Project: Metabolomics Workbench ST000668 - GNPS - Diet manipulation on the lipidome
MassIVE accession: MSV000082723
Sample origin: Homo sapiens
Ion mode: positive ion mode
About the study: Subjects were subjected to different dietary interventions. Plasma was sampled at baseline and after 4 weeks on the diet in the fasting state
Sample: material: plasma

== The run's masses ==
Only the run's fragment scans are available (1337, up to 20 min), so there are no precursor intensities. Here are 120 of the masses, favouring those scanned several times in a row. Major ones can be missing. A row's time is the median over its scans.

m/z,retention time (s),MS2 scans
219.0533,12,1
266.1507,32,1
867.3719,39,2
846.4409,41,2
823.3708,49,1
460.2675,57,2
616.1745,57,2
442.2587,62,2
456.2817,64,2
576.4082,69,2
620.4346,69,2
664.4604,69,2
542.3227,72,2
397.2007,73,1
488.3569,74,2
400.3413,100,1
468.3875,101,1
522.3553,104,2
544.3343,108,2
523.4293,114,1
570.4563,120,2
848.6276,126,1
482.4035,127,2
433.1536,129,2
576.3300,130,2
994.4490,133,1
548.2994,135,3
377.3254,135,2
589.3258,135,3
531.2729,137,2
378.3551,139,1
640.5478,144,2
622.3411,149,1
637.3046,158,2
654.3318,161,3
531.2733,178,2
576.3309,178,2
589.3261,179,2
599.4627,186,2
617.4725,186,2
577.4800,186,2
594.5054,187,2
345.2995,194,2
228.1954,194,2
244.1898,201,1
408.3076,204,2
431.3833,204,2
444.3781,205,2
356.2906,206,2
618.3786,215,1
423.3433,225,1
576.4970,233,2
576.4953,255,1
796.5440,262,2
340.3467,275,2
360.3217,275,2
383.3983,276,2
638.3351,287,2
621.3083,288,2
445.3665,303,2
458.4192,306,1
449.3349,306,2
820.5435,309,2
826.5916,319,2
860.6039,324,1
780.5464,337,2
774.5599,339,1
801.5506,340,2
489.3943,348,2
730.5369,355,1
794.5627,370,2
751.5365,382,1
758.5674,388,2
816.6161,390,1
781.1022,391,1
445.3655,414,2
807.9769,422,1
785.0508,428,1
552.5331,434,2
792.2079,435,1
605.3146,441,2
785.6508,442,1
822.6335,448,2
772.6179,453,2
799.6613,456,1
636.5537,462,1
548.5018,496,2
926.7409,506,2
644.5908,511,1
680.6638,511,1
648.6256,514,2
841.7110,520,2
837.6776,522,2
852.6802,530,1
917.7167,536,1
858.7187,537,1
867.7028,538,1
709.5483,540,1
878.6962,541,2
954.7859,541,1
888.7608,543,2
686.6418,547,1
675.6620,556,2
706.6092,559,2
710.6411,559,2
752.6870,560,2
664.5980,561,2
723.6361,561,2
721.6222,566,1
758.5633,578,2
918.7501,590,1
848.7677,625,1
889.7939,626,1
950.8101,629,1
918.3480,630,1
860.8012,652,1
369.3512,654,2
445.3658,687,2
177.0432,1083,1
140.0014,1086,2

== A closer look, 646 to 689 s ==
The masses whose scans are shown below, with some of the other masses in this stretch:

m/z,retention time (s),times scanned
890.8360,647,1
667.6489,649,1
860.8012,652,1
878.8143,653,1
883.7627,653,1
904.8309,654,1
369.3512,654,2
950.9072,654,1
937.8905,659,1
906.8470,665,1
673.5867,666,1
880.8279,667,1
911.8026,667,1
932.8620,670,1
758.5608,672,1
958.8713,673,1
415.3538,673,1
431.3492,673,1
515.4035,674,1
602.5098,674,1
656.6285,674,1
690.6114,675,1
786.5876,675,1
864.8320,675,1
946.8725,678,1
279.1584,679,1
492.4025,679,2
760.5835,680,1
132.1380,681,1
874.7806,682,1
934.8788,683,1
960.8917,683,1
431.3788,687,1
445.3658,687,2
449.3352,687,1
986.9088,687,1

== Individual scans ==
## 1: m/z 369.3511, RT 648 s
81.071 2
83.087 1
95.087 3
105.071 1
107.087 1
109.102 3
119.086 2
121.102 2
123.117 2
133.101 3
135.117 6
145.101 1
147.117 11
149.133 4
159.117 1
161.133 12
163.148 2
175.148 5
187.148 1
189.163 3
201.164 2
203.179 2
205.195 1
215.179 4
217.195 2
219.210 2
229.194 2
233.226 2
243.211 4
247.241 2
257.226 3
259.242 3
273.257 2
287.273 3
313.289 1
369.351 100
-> Fragment formulas: 161.133 C12H17+, 147.117 C11H15+, 135.117 C10H15+. Ion formula C27H45+; adduct and structure open. Confidence 1.00. Likely class: Steroids and steroid derivatives.

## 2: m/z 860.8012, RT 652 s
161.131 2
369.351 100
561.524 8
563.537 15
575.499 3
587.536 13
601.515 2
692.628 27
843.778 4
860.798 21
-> Tentative composition C55H106NO5+.

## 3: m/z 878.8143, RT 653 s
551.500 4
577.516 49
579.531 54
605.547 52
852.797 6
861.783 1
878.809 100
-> triacylglycerol; TG 52:1; C55H104O6; [M+NH4]+. Sum composition; the individual chains are not resolved.

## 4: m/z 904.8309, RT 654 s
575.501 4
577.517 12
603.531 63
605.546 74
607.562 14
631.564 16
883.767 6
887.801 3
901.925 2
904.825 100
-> triacylglycerol; TG 54:2; C57H106O6; [M+NH4]+. Only the total of carbons and double bonds is known.

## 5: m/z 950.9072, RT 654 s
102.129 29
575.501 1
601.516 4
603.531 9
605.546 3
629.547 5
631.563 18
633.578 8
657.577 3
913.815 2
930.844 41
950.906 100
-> Tentative composition C60H120NO6+.

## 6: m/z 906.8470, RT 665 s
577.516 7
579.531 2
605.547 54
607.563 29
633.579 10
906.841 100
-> Level 3: TG 54:1 | C57H108O6 | [M+NH4]+. Only the total of carbons and double bonds is known.

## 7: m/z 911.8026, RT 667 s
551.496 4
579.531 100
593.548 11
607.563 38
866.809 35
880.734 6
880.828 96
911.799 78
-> Elutes with scan 6, and the two masses fit one molecule, C57H108O6, as [M+NH4]+ there and [M+Na]+ here. So this ion is probably C57H108NaO6+.

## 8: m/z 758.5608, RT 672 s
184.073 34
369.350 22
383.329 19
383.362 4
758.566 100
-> Likely the lipid PC 34:2 (C42H80NO8P, [M+H]+). Confidence 0.80.

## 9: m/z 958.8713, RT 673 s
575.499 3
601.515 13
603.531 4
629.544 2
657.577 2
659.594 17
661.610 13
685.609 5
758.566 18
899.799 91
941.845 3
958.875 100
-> Precursor loses C3H9N to 899.799. Ion formula C61H116NO6+; adduct and structure open. A better scan would help confirm this.

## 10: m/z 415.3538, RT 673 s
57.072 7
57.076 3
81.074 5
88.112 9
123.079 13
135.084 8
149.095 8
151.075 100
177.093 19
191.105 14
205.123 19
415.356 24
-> Tentative composition C28H47O2+. A better scan would help confirm this. Confidence 0.74.
Structure candidates for C28H46O2 [M+H]+, most likely first:
- CC(C)=CCCC(C)CCCC(C)CCCC1(C)CCc2cc(O)c(C)c(C)c2O1: 0.10
- CC(C)=CCCC(C)CCCC(C)CCCC1(C)CCc2c(C)c(O)cc(C)c2O1: 0.04
- none of these: 0.86

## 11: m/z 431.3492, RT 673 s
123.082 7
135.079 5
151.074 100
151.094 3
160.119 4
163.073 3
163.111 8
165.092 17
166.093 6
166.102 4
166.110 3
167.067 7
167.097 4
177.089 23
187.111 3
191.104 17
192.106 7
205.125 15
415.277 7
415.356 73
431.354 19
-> Tentative composition C28H47O3+. A better scan would help confirm this.

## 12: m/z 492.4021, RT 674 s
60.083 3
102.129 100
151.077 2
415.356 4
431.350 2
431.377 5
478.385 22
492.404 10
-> Tentative composition C30H54NO4+. A better scan would help confirm this.

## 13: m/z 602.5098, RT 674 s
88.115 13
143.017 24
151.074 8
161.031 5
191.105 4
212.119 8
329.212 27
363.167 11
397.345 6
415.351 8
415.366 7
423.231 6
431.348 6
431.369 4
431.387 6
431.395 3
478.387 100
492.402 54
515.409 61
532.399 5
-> Formula candidates: C38H68NO4+ 0.22.

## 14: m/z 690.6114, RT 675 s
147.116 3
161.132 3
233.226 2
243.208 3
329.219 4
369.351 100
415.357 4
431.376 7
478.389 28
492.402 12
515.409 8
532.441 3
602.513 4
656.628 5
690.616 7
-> Formula candidates: C42H80N3O4+ 0.45.

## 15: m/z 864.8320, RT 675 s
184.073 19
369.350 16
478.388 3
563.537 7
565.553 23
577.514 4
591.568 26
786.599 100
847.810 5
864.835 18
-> Fragment formulas: 591.568 C39H75O3+, 565.553 C37H73O3+. Ion formula C55H110NO5+; adduct and structure open.

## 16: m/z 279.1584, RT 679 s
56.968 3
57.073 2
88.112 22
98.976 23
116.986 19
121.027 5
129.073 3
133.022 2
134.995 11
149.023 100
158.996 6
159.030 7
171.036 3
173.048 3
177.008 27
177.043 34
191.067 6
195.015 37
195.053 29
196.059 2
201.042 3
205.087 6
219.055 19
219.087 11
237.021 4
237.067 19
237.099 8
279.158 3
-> Fragments: 205.087 C12H13O3+, 149.023 C8H5O3+. Ion formula C16H23O4+; adduct and structure open. May be an in-source fragment. Much of the strong signal is not assigned to this ion.

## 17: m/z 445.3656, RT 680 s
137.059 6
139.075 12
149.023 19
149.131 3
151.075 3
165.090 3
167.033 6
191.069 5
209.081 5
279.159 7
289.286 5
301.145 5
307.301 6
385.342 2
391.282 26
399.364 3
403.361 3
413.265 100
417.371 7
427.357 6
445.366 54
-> Tentative composition C29H49O3+. May be an in-source fragment. Much of the strong signal is not assigned to this ion.

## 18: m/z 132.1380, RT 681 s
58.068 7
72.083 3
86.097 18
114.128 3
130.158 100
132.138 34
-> Precursor loses C2H6O to 86.097. Ion formula C7H18NO+; adduct and structure open. A better scan would help confirm this. Much of the strong signal is not assigned to this ion.

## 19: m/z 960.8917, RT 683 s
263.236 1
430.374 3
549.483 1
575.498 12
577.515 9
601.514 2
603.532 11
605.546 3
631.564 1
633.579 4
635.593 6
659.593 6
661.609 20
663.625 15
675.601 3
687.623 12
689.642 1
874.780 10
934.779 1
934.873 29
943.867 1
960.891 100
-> Level 3: TG 58:2 | C61H114O6 | [M+NH4]+. Only the total of carbons and double bonds is known.

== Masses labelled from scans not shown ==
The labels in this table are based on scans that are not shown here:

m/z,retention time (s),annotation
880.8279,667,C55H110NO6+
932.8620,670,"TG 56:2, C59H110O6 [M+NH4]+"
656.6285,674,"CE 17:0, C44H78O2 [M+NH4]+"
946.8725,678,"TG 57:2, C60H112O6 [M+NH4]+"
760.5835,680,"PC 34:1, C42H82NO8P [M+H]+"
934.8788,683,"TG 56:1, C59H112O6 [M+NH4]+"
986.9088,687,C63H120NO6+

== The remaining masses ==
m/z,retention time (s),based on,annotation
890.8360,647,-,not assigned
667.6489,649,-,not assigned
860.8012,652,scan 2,tentatively C55H106NO5+
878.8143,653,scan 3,"TG 52:1, C55H104O6 [M+NH4]+"
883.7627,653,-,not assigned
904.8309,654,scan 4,"TG 54:2, C57H106O6 [M+NH4]+"
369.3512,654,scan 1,C27H45+
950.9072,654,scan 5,tentatively C60H120NO6+
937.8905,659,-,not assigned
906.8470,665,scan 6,"TG 54:1, C57H108O6 [M+NH4]+"
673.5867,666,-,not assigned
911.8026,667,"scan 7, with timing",probably [M+Na]+ of the molecule that gives 906.8470 (TG 54:1)
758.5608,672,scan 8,"likely PC 34:2, C42H80NO8P [M+H]+"
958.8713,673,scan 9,probably C61H116NO6+
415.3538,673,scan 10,tentatively C28H47O2+
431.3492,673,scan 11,tentatively C28H47O3+
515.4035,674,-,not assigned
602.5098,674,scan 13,not assigned
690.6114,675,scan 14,not assigned
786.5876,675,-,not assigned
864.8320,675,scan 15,probably C55H110NO5+
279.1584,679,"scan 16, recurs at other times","probably C16H23O4+ (the spectrum may be mixed) (perhaps background, or a peak's tail)"
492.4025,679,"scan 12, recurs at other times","tentatively C30H54NO4+ (perhaps background, or a peak's tail)"
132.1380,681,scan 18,probably C7H18NO+ (the spectrum may be mixed)
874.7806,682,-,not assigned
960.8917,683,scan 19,"TG 58:2, C61H114O6 [M+NH4]+"
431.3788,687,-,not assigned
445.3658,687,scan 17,tentatively C29H49O3+ (the spectrum may be mixed)
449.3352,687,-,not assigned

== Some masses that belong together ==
- At 665 s, 2 masses probably come from one molecule, TG 54:1 (C57H108O6): 906.8470 [M+NH4]+ and 911.8026 [M+Na]+.